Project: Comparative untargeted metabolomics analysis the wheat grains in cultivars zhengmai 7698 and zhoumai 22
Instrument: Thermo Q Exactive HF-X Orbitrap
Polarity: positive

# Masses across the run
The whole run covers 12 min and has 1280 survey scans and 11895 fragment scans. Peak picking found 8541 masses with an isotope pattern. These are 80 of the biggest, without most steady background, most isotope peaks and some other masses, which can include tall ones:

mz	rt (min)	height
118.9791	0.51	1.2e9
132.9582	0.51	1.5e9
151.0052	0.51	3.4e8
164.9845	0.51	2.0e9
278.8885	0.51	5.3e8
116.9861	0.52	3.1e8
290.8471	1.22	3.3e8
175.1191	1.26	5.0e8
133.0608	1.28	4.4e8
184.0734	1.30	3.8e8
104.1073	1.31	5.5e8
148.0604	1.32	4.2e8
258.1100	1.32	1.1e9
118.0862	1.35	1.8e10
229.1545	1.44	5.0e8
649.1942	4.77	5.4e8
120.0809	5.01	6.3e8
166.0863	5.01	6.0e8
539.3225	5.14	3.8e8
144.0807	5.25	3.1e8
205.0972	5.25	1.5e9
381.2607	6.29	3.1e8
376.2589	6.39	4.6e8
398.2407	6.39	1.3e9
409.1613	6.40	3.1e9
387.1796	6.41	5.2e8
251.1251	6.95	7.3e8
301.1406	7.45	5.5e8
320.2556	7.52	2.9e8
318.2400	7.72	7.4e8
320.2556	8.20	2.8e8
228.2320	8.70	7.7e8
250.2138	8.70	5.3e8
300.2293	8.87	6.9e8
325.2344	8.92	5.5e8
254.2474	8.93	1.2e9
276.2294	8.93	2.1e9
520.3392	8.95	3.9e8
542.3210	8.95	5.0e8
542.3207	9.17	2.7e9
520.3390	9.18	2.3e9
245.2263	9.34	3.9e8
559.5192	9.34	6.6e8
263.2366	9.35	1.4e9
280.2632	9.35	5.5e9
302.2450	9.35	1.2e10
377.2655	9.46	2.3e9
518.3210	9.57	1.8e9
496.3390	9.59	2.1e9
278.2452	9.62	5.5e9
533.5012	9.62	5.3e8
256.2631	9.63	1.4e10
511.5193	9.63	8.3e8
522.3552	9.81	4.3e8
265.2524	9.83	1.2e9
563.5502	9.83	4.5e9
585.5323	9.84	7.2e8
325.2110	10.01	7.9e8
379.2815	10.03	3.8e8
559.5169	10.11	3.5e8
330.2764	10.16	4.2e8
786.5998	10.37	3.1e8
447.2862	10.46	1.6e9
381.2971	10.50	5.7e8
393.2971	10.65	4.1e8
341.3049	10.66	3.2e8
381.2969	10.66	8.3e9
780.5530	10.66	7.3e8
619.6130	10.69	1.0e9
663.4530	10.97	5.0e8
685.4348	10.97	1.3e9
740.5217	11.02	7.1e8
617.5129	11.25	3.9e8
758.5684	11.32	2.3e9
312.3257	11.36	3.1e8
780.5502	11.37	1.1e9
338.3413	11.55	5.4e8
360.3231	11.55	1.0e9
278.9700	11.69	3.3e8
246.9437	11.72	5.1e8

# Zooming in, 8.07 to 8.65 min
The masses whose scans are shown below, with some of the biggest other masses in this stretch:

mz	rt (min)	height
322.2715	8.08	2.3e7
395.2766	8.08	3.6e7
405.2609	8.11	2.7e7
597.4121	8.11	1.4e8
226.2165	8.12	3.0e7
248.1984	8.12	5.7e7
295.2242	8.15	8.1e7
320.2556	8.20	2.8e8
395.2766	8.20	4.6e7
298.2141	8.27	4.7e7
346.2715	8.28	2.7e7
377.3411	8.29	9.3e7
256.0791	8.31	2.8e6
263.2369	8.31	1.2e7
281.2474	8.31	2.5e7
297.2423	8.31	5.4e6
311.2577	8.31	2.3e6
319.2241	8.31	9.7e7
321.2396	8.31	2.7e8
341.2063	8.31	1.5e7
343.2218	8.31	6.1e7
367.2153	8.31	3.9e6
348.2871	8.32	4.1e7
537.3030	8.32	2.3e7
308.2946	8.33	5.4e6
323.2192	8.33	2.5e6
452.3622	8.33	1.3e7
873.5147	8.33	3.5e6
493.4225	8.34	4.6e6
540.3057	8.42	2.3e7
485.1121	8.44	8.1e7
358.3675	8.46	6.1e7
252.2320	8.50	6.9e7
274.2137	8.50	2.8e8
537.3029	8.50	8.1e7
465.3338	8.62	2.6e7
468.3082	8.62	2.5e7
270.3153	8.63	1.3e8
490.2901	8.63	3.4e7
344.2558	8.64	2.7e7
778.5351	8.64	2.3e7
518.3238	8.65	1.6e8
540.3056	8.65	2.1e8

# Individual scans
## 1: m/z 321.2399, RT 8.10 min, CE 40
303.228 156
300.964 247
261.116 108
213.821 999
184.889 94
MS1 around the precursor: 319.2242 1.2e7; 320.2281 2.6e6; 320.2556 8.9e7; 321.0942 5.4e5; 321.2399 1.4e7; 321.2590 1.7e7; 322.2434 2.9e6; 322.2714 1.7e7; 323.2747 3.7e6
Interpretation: Composition C18H34NaO3+; not identified further. May be an in-source fragment. The spectrum may be mixed.

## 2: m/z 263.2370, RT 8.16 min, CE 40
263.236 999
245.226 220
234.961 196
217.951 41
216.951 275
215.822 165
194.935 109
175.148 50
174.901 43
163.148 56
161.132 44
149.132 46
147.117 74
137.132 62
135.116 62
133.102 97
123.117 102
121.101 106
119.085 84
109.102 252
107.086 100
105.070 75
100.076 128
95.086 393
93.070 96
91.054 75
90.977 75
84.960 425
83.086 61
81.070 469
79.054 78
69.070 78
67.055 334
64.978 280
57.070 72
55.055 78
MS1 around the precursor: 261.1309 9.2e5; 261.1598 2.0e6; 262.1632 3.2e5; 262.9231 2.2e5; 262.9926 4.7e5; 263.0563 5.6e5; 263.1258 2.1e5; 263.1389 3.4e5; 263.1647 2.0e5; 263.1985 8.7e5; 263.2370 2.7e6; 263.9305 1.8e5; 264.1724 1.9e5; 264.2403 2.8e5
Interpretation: Composition C18H31O+; not identified further. Confidence 1.00.
Assigned peaks:
m/z 55.055 C4H7+
m/z 57.070 C4H9+
m/z 67.055 C5H7+
m/z 69.070 C5H9+
m/z 79.054 C6H7+
m/z 81.070 C6H9+
m/z 83.086 C6H11+
m/z 91.054 C7H7+
m/z 93.070 C7H9+
m/z 95.086 C7H11+
m/z 105.070 C8H9+
m/z 107.086 C8H11+
m/z 109.102 C8H13+
m/z 119.085 C9H11+
m/z 121.101 C9H13+
m/z 123.117 C9H15+
m/z 133.102 C10H13+
m/z 135.116 C10H15+
m/z 137.132 C10H17+
m/z 147.117 C11H15+
m/z 149.132 C11H17+
m/z 161.132 C12H17+
m/z 163.148 C12H19+
m/z 175.148 C13H19+ (C5H12O lost)
m/z 245.226 C18H29+ (H2O lost)
m/z 263.236 C18H31O+ precursor

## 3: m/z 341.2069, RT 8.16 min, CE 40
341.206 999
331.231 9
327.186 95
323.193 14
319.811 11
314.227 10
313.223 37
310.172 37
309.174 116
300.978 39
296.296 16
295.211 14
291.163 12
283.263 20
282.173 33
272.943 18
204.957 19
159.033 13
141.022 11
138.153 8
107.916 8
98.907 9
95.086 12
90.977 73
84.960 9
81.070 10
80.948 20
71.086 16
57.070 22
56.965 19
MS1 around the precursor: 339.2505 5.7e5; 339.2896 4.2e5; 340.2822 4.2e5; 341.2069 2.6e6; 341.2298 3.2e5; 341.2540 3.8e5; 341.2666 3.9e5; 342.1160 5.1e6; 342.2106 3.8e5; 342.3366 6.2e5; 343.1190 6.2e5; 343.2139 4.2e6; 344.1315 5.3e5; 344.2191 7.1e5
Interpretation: Fragments with one fitting formula: 95.086 C7H11+, 81.070 C6H9+, 71.086 C5H11+, 57.070 C4H9+. No confident formula. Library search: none.

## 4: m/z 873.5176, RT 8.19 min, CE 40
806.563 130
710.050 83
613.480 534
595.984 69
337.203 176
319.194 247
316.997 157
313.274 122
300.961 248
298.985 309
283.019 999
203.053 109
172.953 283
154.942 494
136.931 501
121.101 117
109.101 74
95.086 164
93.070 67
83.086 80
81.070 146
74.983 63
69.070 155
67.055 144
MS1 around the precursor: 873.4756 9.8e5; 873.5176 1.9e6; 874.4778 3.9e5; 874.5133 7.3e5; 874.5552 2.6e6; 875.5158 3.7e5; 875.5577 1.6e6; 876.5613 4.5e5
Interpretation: Fragments with one fitting formula: 121.101 C9H13+, 109.101 C8H13+, 95.086 C7H11+, 93.070 C7H9+, 83.086 C6H11+, 81.070 C6H9+, 69.070 C5H9+, 67.055 C5H7+. No confident formula. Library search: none.

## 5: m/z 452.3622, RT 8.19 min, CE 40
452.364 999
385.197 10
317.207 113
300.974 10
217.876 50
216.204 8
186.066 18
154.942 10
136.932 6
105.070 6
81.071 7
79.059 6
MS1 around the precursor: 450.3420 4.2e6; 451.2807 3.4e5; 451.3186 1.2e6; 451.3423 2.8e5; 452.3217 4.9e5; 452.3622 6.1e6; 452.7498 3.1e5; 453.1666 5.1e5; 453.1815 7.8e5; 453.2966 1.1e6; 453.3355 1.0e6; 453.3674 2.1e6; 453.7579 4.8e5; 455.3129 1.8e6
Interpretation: Fragments with one fitting formula: 105.070 C8H9+, 81.071 C6H9+. No confident formula. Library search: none.

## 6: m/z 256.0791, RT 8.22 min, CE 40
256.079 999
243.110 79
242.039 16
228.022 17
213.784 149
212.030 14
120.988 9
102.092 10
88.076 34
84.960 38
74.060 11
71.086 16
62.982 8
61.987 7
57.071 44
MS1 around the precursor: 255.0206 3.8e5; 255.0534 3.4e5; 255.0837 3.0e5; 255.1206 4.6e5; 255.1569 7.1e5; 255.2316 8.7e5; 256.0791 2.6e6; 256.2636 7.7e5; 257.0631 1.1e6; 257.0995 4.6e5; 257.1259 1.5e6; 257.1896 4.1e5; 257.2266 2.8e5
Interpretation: Fragments with one fitting formula: 102.092 C5H12NO+, 88.076 C4H10NO+, 74.060 C3H8NO+, 71.086 C5H11+, 57.071 C4H9+. No confident formula. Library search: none.

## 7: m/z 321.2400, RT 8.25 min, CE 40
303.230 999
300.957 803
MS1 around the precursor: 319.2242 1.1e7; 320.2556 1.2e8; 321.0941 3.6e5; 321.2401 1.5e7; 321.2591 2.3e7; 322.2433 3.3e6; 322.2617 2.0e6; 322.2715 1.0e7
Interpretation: Composition C18H34NaO3+; not identified further. May be an in-source fragment. Confidence 0.90.
Assigned peaks:
m/z 303.230 C18H32NaO2+ (H2O lost)

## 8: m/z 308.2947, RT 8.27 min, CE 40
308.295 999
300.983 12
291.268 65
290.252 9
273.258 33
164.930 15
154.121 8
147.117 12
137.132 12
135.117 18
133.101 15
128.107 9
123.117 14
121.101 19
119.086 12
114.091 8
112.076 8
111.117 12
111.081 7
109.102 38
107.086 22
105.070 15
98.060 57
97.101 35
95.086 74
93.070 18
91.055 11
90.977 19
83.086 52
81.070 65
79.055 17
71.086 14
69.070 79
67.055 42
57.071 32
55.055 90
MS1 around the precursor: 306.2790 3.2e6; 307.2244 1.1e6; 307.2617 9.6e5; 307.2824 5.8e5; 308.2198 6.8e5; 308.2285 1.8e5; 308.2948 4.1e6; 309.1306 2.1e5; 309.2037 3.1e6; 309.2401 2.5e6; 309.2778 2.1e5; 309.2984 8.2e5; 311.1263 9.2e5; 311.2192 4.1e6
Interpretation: Composition C20H38NO+; not identified further. Confidence 0.99.
Assigned peaks:
m/z 55.055 C4H7+
m/z 57.071 C4H9+
m/z 67.055 C5H7+
m/z 69.070 C5H9+
m/z 71.086 C5H11+
m/z 79.055 C6H7+
m/z 81.070 C6H9+
m/z 83.086 C6H11+
m/z 91.055 C7H7+
m/z 93.070 C7H9+
m/z 95.086 C7H11+
m/z 97.101 C7H13+
m/z 98.060 C5H8NO+
m/z 105.070 C8H9+
m/z 107.086 C8H11+
m/z 109.102 C8H13+
m/z 111.081 C7H11O+
m/z 111.117 C8H15+
m/z 112.076 C6H10NO+
m/z 114.091 C6H12NO+
m/z 119.086 C9H11+
m/z 121.101 C9H13+
m/z 123.117 C9H15+
m/z 128.107 C7H14NO+
m/z 133.101 C10H13+
m/z 135.117 C10H15+
m/z 137.132 C10H17+
m/z 147.117 C11H15+
m/z 273.258 C20H33+ (H2O + NH3 lost)
m/z 291.268 C20H35O+ (NH3 lost)
m/z 308.295 C20H38NO+ precursor

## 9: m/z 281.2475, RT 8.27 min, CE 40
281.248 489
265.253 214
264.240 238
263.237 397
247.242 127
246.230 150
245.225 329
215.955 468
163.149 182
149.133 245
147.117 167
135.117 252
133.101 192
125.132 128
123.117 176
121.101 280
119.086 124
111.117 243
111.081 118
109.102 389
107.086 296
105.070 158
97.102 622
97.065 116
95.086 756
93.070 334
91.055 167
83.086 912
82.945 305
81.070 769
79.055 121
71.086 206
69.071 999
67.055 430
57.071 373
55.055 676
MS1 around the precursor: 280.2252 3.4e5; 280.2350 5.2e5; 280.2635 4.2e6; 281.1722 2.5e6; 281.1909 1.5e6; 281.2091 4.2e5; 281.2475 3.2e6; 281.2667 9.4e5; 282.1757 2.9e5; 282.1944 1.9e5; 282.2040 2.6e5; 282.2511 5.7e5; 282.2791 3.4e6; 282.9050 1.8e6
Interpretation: Composition C18H33O2+; not identified further. Confidence 1.00. Likely class: Fatty Acyls.
Assigned peaks:
m/z 55.055 C4H7+
m/z 57.071 C4H9+
m/z 67.055 C5H7+
m/z 69.071 C5H9+
m/z 71.086 C5H11+
m/z 79.055 C6H7+
m/z 81.070 C6H9+
m/z 83.086 C6H11+
m/z 91.055 C7H7+
m/z 93.070 C7H9+
m/z 95.086 C7H11+
m/z 97.065 C6H9O+
m/z 97.102 C7H13+
m/z 105.070 C8H9+
m/z 107.086 C8H11+
m/z 109.102 C8H13+
m/z 111.081 C7H11O+
m/z 111.117 C8H15+
m/z 119.086 C9H11+
m/z 121.101 C9H13+
m/z 123.117 C9H15+
m/z 125.132 C9H17+
m/z 133.101 C10H13+
m/z 135.117 C10H15+
m/z 147.117 C11H15+
m/z 149.133 C11H17+
m/z 163.149 C12H19+
m/z 263.237 C18H31O+ (H2O lost)
m/z 281.248 C18H33O2+ precursor

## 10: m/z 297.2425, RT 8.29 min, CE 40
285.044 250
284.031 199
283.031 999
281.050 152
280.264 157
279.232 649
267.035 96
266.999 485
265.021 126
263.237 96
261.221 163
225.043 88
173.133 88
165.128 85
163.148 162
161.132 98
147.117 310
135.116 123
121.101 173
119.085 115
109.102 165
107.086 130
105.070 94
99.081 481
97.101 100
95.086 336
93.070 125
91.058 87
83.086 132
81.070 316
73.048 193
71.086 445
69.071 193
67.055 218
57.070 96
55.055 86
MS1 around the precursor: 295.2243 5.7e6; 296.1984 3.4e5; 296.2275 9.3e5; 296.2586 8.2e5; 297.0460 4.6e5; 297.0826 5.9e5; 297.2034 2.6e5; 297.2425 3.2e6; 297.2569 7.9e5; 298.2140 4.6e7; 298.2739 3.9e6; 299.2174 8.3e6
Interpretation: Ion formula probably C18H33O3+. Confidence 0.55.
Assigned peaks:
m/z 55.055 C4H7+
m/z 57.070 C4H9+
m/z 67.055 C5H7+
m/z 69.071 C5H9+
m/z 71.086 C5H11+
m/z 81.070 C6H9+
m/z 83.086 C6H11+
m/z 93.070 C7H9+
m/z 95.086 C7H11+
m/z 97.101 C7H13+
m/z 99.081 C6H11O+
m/z 105.070 C8H9+
m/z 107.086 C8H11+
m/z 109.102 C8H13+
m/z 119.085 C9H11+
m/z 121.101 C9H13+
m/z 135.116 C10H15+
m/z 147.117 C11H15+
m/z 161.132 C12H17+
m/z 163.148 C12H19+
m/z 165.128 C11H17O+
m/z 261.221 C18H29O+ (2 H2O lost)
m/z 279.232 C18H31O2+ (H2O lost)

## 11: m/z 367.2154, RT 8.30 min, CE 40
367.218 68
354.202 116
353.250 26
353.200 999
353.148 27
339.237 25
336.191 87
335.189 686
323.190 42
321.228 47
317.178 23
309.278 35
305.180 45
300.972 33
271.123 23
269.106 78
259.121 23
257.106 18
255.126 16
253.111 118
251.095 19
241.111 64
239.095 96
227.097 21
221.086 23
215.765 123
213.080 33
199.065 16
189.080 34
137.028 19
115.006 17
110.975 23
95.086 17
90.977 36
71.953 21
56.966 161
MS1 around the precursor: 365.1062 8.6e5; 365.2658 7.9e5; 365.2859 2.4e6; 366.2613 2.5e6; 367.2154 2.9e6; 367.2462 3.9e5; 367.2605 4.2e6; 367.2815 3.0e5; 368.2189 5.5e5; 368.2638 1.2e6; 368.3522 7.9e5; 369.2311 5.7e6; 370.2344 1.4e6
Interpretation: Precursor loses CH4O to 335.189. Ranked ion formulas (unconfirmed): C17H35O6S+ 0.31. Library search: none. The spectrum may be mixed.

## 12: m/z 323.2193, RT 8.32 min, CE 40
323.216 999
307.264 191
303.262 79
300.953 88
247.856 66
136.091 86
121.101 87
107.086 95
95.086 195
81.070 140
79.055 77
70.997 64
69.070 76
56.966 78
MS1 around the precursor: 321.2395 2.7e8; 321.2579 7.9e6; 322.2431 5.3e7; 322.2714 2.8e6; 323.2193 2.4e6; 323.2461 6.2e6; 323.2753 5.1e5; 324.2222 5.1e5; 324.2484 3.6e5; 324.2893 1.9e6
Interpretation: Composition C17H32NaO4+; not identified further. Another ion of the same compound would help confirm this. Confidence 0.97.
Assigned peaks:
m/z 69.070 C5H9+
m/z 79.055 C6H7+
m/z 81.070 C6H9+
m/z 95.086 C7H11+
m/z 107.086 C8H11+
m/z 121.101 C9H13+

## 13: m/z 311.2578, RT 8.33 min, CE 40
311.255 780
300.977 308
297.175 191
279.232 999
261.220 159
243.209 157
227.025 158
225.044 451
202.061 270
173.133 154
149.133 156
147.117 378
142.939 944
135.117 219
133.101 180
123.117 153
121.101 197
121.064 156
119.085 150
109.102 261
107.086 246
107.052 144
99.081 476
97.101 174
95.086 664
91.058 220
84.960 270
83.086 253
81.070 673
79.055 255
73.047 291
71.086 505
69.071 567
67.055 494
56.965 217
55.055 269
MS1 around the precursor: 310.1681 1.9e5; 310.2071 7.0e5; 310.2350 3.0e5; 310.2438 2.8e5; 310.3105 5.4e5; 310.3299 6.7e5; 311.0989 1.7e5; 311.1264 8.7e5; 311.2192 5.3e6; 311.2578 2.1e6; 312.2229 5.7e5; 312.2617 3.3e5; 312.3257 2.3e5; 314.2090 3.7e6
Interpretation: Composition C19H35O3+; not identified further. Confidence 1.00.
Ranked candidates for C19H34O3 [M+H]+:
0.07 S-Methoprene, COC(C)(C)CCCC(C)CC=CC(C)=CC(=O)OC(C)C
0.93 none of these
Assigned peaks:
m/z 55.055 C4H7+
m/z 67.055 C5H7+
m/z 69.071 C5H9+
m/z 71.086 C5H11+
m/z 79.055 C6H7+
m/z 81.070 C6H9+
m/z 83.086 C6H11+
m/z 95.086 C7H11+
m/z 97.101 C7H13+
m/z 99.081 C6H11O+
m/z 107.086 C8H11+
m/z 109.102 C8H13+
m/z 119.085 C9H11+
m/z 121.064 C8H9O+
m/z 121.101 C9H13+
m/z 123.117 C9H15+
m/z 133.101 C10H13+
m/z 135.117 C10H15+
m/z 147.117 C11H15+
m/z 149.133 C11H17+
m/z 279.232 C18H31O2+ (CH4O lost)

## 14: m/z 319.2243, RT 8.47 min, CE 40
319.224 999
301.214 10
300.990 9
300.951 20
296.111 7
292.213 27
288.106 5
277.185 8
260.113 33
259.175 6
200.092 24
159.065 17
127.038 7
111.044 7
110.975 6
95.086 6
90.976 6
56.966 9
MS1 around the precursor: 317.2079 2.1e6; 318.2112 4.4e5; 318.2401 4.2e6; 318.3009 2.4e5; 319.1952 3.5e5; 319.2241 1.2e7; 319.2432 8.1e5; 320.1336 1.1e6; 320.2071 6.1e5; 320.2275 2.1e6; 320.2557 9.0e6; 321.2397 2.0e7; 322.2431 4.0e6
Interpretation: Composition C18H32NaO3+; not identified further. May be an in-source fragment.

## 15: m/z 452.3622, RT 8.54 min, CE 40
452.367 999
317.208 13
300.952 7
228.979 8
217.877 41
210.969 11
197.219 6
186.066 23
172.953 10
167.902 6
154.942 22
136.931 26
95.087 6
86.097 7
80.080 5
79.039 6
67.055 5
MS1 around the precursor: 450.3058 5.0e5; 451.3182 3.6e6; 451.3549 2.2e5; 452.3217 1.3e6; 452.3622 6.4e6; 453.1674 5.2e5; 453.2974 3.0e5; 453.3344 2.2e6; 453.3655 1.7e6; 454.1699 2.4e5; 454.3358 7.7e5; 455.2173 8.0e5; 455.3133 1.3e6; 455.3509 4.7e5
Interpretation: Fragments with one fitting formula: 95.087 C7H11+, 86.097 C5H12N+, 79.039 C2H7O3+, 67.055 C5H7+. No confident formula. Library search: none.

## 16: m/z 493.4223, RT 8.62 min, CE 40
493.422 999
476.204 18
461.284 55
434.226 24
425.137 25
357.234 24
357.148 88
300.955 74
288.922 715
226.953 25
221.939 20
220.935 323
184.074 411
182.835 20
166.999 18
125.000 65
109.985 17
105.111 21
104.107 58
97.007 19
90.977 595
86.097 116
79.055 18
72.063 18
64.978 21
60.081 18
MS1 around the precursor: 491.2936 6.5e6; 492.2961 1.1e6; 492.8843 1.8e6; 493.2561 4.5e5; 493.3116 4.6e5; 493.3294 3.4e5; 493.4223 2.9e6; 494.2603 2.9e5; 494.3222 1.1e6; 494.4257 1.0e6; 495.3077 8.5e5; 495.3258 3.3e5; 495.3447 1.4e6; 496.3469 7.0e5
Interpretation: Fragments with one fitting formula: 104.107 C5H14NO+, 86.097 C5H12N+. No confident formula. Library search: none. The spectrum may be mixed.

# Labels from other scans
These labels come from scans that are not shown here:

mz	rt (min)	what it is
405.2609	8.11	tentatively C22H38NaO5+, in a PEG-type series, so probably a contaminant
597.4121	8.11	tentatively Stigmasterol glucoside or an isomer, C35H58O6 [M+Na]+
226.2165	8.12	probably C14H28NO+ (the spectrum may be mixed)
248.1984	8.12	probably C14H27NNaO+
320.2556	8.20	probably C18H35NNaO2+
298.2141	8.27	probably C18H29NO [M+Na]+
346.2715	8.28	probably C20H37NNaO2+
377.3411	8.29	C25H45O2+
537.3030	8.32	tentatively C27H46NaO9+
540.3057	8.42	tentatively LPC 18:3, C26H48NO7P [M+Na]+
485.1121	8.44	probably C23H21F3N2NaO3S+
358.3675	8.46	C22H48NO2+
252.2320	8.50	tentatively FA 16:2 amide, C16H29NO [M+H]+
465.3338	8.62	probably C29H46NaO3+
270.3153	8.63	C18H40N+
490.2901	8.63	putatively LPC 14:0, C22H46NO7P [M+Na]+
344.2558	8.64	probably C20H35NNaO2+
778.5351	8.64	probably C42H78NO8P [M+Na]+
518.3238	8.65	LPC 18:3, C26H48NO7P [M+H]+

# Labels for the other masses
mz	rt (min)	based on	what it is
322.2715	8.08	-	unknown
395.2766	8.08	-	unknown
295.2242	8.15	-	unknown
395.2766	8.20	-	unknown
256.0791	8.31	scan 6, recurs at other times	unknown (perhaps background, or a peak's tail)
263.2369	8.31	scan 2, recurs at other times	C18H31O+ (perhaps background, or a peak's tail)
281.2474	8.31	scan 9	C18H33O2+
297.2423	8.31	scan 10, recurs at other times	tentatively C18H33O3+ (perhaps background, or a peak's tail)
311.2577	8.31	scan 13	C19H35O3+
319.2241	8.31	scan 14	probably C18H32NaO3+
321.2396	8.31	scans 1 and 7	probably C18H34NaO3+ (the spectrum may be mixed)
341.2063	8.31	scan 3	unknown
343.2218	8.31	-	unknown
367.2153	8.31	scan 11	unknown
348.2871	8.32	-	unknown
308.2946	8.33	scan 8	C20H38NO+
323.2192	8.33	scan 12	probably C17H32NaO4+
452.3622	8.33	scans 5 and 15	unknown
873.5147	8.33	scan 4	unknown
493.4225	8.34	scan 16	unknown
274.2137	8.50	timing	probably [M+Na]+ of the molecule that gives 252.2320 (tentatively FA 16:2 amide)
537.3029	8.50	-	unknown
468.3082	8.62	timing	probably [M+H]+ of the molecule that gives 490.2901 (putatively LPC 14:0)
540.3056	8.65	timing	probably [M+Na]+ of the molecule that gives 518.3238 (LPC 18:3)

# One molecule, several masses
- At 8.50 min, 2 masses probably come from one molecule, tentatively FA 16:2 amide (C16H29NO): 252.2320 [M+H]+ and 274.2137 [M+Na]+.
- At 8.63 min, 2 masses probably come from one molecule, putatively LPC 14:0 (C22H46NO7P): 490.2901 [M+Na]+ and 468.3082 [M+H]+.
- At 8.65 min, 2 masses probably come from one molecule, LPC 18:3 (C26H48NO7P): 518.3238 [M+H]+ and 540.3056 [M+Na]+.